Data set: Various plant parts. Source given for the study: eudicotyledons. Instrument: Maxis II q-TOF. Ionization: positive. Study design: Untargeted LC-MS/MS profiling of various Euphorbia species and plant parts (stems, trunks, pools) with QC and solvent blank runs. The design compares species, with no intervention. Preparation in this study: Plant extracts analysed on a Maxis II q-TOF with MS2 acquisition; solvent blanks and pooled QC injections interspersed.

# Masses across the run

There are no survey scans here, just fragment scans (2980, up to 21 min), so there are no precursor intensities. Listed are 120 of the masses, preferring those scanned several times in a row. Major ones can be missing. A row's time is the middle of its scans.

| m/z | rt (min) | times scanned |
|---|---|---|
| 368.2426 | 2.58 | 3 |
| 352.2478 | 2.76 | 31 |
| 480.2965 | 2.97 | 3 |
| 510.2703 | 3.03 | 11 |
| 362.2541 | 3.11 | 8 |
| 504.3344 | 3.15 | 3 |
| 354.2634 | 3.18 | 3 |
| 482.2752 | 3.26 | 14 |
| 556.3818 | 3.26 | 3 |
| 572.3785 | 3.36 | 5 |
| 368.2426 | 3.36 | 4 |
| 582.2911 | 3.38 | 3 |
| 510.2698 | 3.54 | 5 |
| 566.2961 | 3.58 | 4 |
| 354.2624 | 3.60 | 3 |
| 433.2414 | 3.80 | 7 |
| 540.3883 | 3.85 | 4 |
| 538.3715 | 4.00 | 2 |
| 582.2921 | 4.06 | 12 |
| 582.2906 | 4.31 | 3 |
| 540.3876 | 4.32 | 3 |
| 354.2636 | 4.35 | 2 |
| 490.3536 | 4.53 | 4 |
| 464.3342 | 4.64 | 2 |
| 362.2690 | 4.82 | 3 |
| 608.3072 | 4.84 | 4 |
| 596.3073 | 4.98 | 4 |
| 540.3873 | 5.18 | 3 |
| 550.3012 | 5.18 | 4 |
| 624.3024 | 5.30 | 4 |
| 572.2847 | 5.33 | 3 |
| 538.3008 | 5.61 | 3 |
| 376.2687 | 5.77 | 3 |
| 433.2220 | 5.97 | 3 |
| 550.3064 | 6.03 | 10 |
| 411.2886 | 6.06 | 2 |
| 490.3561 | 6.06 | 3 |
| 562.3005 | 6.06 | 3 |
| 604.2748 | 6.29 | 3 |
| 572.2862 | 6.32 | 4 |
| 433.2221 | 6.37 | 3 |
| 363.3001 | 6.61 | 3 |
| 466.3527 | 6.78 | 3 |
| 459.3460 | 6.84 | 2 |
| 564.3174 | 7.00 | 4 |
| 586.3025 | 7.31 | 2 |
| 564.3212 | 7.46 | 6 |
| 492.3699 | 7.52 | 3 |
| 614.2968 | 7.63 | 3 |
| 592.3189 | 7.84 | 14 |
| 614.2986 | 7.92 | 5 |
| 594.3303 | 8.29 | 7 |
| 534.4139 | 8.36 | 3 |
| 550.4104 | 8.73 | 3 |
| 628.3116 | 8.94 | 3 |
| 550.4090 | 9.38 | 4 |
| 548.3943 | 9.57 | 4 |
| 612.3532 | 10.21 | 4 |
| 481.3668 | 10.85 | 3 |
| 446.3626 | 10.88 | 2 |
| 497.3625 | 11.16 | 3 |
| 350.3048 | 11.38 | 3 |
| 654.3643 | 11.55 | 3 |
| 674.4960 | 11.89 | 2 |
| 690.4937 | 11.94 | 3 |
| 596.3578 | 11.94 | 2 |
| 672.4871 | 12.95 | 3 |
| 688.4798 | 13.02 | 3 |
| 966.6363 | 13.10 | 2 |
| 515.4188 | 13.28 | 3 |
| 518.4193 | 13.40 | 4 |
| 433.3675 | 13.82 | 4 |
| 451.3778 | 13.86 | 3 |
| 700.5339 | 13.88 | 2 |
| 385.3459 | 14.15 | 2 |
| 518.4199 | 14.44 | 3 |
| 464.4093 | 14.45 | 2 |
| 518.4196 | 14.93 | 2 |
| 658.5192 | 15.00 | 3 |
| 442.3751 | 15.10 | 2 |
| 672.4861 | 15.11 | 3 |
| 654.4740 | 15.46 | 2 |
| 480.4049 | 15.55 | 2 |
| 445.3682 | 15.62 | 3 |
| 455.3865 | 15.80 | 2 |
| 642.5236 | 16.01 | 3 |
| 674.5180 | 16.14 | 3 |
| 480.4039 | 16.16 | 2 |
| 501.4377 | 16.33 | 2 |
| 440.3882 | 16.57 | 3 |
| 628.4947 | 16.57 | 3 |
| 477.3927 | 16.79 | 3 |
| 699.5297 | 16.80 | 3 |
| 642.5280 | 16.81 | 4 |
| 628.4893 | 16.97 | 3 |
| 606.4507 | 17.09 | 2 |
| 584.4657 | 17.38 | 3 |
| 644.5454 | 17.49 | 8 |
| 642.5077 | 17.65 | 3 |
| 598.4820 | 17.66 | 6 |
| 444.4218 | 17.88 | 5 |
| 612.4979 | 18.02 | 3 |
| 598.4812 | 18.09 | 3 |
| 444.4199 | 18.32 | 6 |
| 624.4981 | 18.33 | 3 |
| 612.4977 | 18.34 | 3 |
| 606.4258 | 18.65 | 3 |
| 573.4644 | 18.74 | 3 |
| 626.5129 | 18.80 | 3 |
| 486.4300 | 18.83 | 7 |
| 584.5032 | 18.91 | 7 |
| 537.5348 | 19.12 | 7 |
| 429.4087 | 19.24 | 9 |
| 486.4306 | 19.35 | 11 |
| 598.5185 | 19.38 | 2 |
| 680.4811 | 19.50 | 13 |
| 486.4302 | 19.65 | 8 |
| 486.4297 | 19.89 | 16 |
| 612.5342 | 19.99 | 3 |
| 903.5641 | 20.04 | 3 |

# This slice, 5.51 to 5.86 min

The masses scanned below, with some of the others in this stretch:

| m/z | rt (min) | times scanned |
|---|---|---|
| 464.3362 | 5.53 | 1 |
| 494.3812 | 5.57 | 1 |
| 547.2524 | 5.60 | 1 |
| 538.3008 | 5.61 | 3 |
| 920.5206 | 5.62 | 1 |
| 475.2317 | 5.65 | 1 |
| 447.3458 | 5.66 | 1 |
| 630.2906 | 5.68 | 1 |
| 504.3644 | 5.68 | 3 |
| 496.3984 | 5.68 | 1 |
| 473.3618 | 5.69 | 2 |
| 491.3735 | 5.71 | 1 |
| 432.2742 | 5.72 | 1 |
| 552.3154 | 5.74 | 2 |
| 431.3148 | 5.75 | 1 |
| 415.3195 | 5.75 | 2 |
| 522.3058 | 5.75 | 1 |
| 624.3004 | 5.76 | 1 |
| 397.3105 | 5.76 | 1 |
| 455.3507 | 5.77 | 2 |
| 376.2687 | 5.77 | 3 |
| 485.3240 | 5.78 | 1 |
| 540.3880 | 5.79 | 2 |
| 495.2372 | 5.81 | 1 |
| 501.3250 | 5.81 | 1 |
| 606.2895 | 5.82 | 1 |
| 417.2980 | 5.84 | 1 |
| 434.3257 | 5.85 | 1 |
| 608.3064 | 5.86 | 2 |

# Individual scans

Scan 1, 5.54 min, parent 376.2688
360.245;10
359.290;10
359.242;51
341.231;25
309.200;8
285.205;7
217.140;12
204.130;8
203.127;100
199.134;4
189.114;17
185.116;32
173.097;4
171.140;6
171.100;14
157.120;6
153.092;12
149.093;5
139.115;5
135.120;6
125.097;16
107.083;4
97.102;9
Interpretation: Ion formula probably C19H38NO6+.
Fragment ions: 97.102: C7H13+; 125.097: C8H13O+; 153.092: C9H13O2+; 157.120: C9H17O2+; 171.100: C9H15O3+; 173.097: C12H13O+; 185.116: C10H17O3+; 199.134: C11H19O3+; 203.127: C10H19O4+; 285.205: C16H29O4+ loss of C3H9NO2; 341.231: C19H33O5+ loss of H2O + NH3; 359.242: C19H35O6+ loss of NH3

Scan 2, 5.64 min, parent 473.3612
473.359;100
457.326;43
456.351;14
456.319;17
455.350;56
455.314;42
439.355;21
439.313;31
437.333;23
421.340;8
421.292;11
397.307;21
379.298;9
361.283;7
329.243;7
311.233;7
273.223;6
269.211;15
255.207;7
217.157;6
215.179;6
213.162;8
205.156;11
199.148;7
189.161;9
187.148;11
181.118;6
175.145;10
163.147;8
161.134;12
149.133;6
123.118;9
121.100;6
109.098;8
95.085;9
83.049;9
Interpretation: Ion formula probably C30H49O4+.
Fragment ions: 83.049: C5H7O+; 95.085: C7H11+; 187.148: C14H19+; 199.148: C15H19+; 205.156: C14H21O+; 213.162: C16H21+; 215.179: C16H23+; 217.157: C15H21O+; 269.211: C16H29O3+; 273.223: C19H29O+; 311.233: C22H31O+; 379.298: C27H39O+; 397.307: C27H41O2+ loss of C3H8O2; 455.350: C30H47O3+ loss of H2O; 457.326: C29H45O4+ loss of CH4; 473.359: precursor

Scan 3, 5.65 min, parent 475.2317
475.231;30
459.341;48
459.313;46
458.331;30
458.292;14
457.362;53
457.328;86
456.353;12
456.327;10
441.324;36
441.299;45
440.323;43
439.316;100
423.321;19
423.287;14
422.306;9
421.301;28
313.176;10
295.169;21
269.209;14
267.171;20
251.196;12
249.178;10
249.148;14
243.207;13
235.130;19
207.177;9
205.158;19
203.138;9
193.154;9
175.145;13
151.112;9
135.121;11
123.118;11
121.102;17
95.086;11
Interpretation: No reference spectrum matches. Formula: undetermined. Precursor loses C6H10O5 to 313.176, C6H12O6 to 295.169. Small ions: 95.086 C7H11+.

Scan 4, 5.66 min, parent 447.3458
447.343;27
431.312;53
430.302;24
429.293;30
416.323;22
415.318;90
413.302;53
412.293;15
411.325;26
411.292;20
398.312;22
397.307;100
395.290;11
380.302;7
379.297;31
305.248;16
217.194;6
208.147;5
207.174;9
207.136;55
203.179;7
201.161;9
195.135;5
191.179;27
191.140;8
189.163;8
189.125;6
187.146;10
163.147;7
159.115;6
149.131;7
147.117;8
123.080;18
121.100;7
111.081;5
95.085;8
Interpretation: Ion formula probably C28H47O4+.
Fragment ions: 95.085: C7H11+; 111.081: C7H11O+; 123.080: C8H11O+; 147.117: C11H15+; 159.115: C12H15+; 187.146: C14H19+; 189.125: C13H17O+; 207.136: C13H19O2+; 207.174: C14H23O+; 217.194: C16H25+; 305.248: C20H33O2+; 379.297: C27H39O+; 395.290: C27H39O2+; 397.307: C27H41O2+; 411.325: C28H43O2+ loss of 2 H2O; 413.302: C27H41O3+; 415.318: C27H43O3+ loss of CH4O; 431.312: C27H43O4+ loss of CH4; 447.343: precursor

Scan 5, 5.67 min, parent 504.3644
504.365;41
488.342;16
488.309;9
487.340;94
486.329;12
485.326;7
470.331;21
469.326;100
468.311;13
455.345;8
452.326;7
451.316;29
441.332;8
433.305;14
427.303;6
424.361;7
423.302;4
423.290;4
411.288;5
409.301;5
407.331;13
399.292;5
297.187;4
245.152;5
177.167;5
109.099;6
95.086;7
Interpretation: C30H50NO5+; most likely C30H46O5 as [M+NH4]+. No structure assigned.
Fragment ions: 95.086: C7H11+; 245.152: C16H21O2+; 407.331: C29H43O+; 411.288: C27H39O3+; 423.290: C28H39O3+; 424.361: C29H46NO+ loss of CH4O4; 433.305: C30H41O2+; 441.332: C29H45O3+ loss of CH5NO2; 451.316: C30H43O3+ loss of 2 H2O + NH3; 469.326: C30H45O4+ loss of H2O + NH3; 487.340: C30H47O5+ loss of NH3; 504.365: precursor

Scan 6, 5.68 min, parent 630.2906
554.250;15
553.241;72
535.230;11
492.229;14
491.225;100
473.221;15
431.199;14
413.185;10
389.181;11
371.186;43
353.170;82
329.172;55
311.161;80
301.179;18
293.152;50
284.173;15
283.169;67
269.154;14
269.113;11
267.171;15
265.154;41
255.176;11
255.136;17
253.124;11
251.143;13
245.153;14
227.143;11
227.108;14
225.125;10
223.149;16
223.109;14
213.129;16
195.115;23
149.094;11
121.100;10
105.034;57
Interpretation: The ion is C33H44NO11+.
Fragment ions: 105.034: C7H5O+; 149.094: C10H13O+; 195.115: C15H15+; 213.129: C15H17O+; 223.109: C16H15O+; 223.149: C17H19+; 225.125: C16H17O+; 227.108: C15H15O2+; 227.143: C16H19O+; 245.153: C16H21O2+; 251.143: C18H19O+; 253.124: C17H17O2+; 255.136: C17H19O2+; 255.176: C18H23O+; 267.171: C19H23O+; 269.154: C18H21O2+; 283.169: C19H23O2+; 293.152: C20H21O2+; 301.179: C19H25O3+; 311.161: C20H23O3+; 329.172: C20H25O4+; 353.170: C22H25O4+; 371.186: C22H27O5+; 389.181: C18H29O9+; 473.221: C26H33O8+; 491.225: C26H35O9+; 535.230: C31H35O8+; 553.241: C31H37O9+ loss of C2H7NO2

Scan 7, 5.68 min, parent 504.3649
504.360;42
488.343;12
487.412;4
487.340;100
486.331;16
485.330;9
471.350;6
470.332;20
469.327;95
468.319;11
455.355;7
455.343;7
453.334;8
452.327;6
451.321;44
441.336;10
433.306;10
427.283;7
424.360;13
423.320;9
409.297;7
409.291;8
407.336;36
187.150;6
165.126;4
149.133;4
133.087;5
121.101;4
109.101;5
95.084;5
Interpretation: The ion is C30H50NO5+.
Fragment ions: 95.084: C7H11+; 109.101: C8H13+; 165.126: C11H17O+; 187.150: C14H19+; 409.291: C24H41O5+ loss of C6H9N; 423.320: C29H43O2+; 424.360: C29H46NO+ loss of CH4O4; 427.283: C27H39O4+; 433.306: C30H41O2+; 441.336: C29H45O3+ loss of CH5NO2; 451.321: C30H43O3+ loss of 2 H2O + NH3; 469.327: C30H45O4+ loss of H2O + NH3; 487.340: C30H47O5+ loss of NH3

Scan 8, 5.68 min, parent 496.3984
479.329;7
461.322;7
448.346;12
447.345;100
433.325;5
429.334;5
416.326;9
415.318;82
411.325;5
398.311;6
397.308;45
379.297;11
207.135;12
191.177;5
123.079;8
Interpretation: C29H54NO5+; most likely C29H50O5 as [M+NH4]+. No structure assigned.
Fragment ions: 123.079: C8H11O+; 207.135: C13H19O2+; 379.297: C27H39O+; 397.308: C27H41O2+; 411.325: C28H43O2+; 415.318: C27H43O3+; 429.334: C28H45O3+; 433.325: C27H45O4+; 447.345: C28H47O4+

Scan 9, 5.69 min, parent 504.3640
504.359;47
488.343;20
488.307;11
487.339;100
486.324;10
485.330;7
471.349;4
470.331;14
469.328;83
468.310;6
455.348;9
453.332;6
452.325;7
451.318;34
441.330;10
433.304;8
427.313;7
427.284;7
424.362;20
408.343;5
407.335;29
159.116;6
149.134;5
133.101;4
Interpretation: The ion is C30H50NO5+.
Fragment ions: 133.101: C10H13+; 159.116: C12H15+; 408.343: C25H46NO3+ loss of C5H4O2; 424.362: C29H46NO+ loss of CH4O4; 427.284: C27H39O4+; 433.304: C30H41O2+; 451.318: C30H43O3+ loss of 2 H2O + NH3; 469.328: C30H45O4+ loss of H2O + NH3; 487.339: C30H47O5+ loss of NH3

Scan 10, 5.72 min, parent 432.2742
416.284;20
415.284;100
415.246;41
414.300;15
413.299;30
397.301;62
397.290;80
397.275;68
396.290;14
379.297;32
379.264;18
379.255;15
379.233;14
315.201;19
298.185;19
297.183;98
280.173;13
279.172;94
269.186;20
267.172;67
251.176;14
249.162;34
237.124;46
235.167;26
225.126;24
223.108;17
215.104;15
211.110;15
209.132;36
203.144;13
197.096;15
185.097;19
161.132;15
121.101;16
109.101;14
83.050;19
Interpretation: C25H38NO5+; most likely C25H34O5 as [M+NH4]+. No structure assigned.

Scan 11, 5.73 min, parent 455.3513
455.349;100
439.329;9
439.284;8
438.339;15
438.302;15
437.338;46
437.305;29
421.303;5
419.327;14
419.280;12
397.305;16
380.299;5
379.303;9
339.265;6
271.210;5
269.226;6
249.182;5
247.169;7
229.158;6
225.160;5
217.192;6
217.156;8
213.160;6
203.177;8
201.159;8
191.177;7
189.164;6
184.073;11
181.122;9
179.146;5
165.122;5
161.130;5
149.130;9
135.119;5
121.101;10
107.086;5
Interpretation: Ion formula probably C30H47O3+.

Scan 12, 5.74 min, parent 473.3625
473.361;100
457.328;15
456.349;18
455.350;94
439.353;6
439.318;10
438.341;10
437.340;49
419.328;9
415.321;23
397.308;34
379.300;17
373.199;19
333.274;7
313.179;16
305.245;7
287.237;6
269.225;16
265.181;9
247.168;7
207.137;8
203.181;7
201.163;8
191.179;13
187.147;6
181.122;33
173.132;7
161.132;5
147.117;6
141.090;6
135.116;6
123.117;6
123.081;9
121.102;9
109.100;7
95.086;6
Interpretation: The ion is C30H49O4+.
Fragment ions: 95.086: C7H11+; 109.100: C8H13+; 123.081: C8H11O+; 141.090: C8H13O2+; 147.117: C11H15+; 173.132: C13H17+; 181.122: C11H17O2+; 187.147: C14H19+; 201.163: C15H21+; 207.137: C13H19O2+; 247.168: C16H23O2+; 265.181: C16H25O3+; 269.225: C20H29+; 287.237: C20H31O+; 305.245: C20H33O2+; 333.274: C22H37O2+; 379.300: C27H39O+; 397.308: C27H41O2+ loss of C3H8O2; 415.321: C27H43O3+ loss of C3H6O; 419.328: C30H43O+ loss of 3 H2O; 437.340: C30H45O2+ loss of 2 H2O; 439.318: C29H43O3+; 455.350: C30H47O3+ loss of H2O; 457.328: C29H45O4+ loss of CH4; 473.361: precursor

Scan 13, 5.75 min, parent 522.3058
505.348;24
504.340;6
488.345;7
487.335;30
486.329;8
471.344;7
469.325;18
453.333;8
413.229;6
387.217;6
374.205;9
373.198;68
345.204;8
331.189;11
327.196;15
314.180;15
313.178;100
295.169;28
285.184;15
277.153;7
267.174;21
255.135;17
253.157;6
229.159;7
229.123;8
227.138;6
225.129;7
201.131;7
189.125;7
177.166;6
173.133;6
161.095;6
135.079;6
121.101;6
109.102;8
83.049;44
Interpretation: Ion formula probably C28H44NO8+.
Fragment ions: 83.049: C5H7O+; 109.102: C8H13+; 135.079: C9H11O+; 161.095: C11H13O+; 173.133: C13H17+; 177.166: C13H21+; 189.125: C13H17O+; 225.129: C16H17O+; 229.123: C15H17O2+; 229.159: C16H21O+; 253.157: C18H21O+; 255.135: C17H19O2+; 267.174: C19H23O+; 285.184: C19H25O2+; 313.178: C20H25O3+; 327.196: C21H27O3+; 331.189: C20H27O4+; 345.204: C21H29O4+; 373.198: C22H29O5+; 387.217: C23H31O5+; 413.229: C25H33O5+
Ranked candidates for C28H40O8 [M+NH4]+: CC=C(C)C(=O)OC1C(C)=CC23OC2(CC(C)C3O)C(=O)C(C)C(OC(C)=O)C2C(C1OC)C2(C)C 0.09; CC=C(C)C(=O)OC1C(C)=CC23OC2(CC(C)C3OC(C)=O)C(=O)C(C)C(O)C2C(C1OC)C2(C)C 0.05; not listed 0.86

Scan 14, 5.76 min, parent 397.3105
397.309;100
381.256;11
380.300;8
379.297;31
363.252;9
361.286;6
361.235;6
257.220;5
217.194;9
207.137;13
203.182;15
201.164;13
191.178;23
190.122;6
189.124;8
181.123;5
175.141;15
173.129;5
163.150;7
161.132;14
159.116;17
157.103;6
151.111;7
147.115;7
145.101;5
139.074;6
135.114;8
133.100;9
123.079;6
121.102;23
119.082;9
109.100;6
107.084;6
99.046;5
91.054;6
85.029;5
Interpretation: The ion is C27H41O2+.
Fragment ions: 85.029: C4H5O2+; 91.054: C7H7+; 107.084: C8H11+; 109.100: C8H13+; 123.079: C8H11O+; 133.100: C10H13+; 139.074: C8H11O2+; 145.101: C11H13+; 147.115: C11H15+; 151.111: C10H15O+; 159.116: C12H15+; 181.123: C11H17O2+; 201.164: C15H21+; 207.137: C13H19O2+; 217.194: C16H25+; 361.286: C27H37+ loss of 2 H2O; 379.297: C27H39O+ loss of H2O; 397.309: precursor

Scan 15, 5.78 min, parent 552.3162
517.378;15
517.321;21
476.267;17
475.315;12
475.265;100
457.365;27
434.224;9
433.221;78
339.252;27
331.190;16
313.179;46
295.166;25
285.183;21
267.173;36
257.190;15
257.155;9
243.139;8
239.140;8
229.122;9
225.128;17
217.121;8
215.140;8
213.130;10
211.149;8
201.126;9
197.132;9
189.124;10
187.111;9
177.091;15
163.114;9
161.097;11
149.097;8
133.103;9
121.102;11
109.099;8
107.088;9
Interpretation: Ion formula probably C29H46NO9+.
Fragment ions: 109.099: C8H13+; 133.103: C10H13+; 149.097: C10H13O+; 161.097: C11H13O+; 177.091: C11H13O2+; 187.111: C13H15O+; 197.132: C15H17+; 201.126: C14H17O+; 211.149: C16H19+; 217.121: C14H17O2+; 225.128: C16H17O+; 229.122: C15H17O2+; 239.140: C17H19O+; 243.139: C16H19O2+; 257.155: C17H21O2+; 257.190: C18H25O+; 267.173: C19H23O+; 285.183: C19H25O2+; 295.166: C20H23O2+; 313.179: C20H25O3+; 331.190: C20H27O4+; 339.252: C20H35O4+; 433.221: C24H33O7+; 475.265: C27H39O7+ loss of C2H7NO2
Ranked candidates for C29H42O9 [M+NH4]+: Ajugamarin F4, CCC(C)C(=O)OC(CC1(C)C(C)CC(OC(C)=O)C2(COC(C)=O)C1CCCC21CO1)C1=CC(=O)OC1 0.38; not listed 0.62

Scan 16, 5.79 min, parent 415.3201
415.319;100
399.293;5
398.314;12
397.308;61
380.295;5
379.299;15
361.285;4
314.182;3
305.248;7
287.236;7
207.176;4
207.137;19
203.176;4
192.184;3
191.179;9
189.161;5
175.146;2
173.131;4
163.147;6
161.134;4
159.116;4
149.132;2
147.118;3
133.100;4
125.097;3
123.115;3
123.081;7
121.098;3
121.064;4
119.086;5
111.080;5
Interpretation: Ion formula probably C27H43O3+.
Fragment ions: 111.080: C7H11O+; 119.086: C9H11+; 121.064: C8H9O+; 123.081: C8H11O+; 125.097: C8H13O+; 133.100: C10H13+; 147.118: C11H15+; 159.116: C12H15+; 173.131: C13H17+; 175.146: C13H19+; 207.137: C13H19O2+; 207.176: C14H23O+; 287.236: C20H31O+; 305.248: C20H33O2+; 361.285: C27H37+ loss of 3 H2O; 379.299: C27H39O+ loss of 2 H2O; 397.308: C27H41O2+ loss of H2O; 399.293: C26H39O3+ loss of CH4; 415.319: precursor

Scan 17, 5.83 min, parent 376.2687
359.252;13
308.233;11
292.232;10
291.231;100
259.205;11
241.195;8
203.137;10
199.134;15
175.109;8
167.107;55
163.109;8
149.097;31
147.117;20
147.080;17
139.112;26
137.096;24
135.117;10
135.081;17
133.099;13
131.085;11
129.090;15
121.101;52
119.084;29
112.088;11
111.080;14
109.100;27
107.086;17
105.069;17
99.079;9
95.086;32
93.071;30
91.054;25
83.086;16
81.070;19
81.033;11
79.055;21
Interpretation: Ion formula probably C19H38NO6+.
Fragment ions: 79.055: C6H7+; 81.033: C5H5O+; 81.070: C6H9+; 83.086: C6H11+; 91.054: C7H7+; 93.071: C7H9+; 95.086: C7H11+; 99.079: C6H11O+; 105.069: C8H9+; 107.086: C8H11+; 109.100: C8H13+; 111.080: C7H11O+; 119.084: C9H11+; 129.090: C7H13O2+; 131.085: C10H11+; 133.099: C10H13+; 135.081: C9H11O+; 137.096: C9H13O+; 139.112: C9H15O+; 147.080: C10H11O+; 147.117: C11H15+; 149.097: C10H13O+; 167.107: C10H15O2+; 199.134: C11H19O3+; 241.195: C18H25+; 259.205: C18H27O+

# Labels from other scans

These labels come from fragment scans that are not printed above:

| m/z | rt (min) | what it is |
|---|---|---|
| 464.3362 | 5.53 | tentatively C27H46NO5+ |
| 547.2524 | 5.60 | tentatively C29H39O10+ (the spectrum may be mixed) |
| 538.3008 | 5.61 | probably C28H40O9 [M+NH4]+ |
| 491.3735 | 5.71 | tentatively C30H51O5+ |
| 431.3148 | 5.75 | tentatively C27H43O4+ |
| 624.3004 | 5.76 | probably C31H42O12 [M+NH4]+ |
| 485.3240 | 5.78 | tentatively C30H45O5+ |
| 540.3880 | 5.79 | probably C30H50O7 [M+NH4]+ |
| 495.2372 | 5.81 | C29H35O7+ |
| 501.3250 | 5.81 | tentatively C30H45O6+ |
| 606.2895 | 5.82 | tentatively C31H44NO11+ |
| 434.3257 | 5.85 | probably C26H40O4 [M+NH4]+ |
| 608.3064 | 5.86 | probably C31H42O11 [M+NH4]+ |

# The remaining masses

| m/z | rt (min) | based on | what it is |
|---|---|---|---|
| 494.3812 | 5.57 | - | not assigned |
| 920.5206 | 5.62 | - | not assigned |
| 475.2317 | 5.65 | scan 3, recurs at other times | not assigned (perhaps background, or a peak's tail) |
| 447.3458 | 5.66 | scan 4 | tentatively C28H47O4+ |
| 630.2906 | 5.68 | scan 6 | C33H44NO11+ |
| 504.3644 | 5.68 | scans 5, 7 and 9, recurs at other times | probably C30H46O5 [M+NH4]+ (perhaps background, or a peak's tail) |
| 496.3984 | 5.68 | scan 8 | probably C29H50O5 [M+NH4]+ |
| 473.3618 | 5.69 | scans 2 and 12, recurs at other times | tentatively C30H49O4+ (perhaps background, or a peak's tail) |
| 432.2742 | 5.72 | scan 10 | probably C25H34O5 [M+NH4]+ |
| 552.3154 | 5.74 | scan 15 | tentatively C29H46NO9+ |
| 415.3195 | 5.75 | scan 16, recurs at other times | tentatively C27H43O3+ (perhaps background, or a peak's tail) |
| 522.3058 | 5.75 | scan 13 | tentatively C28H44NO8+ |
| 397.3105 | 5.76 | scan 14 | C27H41O2+ |
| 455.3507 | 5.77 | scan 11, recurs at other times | tentatively C30H47O3+ (perhaps background, or a peak's tail) |
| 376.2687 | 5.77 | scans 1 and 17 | tentatively C19H38NO6+ |
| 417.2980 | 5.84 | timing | probably [M+H]+ of the molecule that gives 434.3257 (C26H40O4) |

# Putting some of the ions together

- At 5.85 min, 2 masses probably come from one molecule, C26H40O4: 434.3257 [M+NH4]+ and 417.2980 [M+H]+.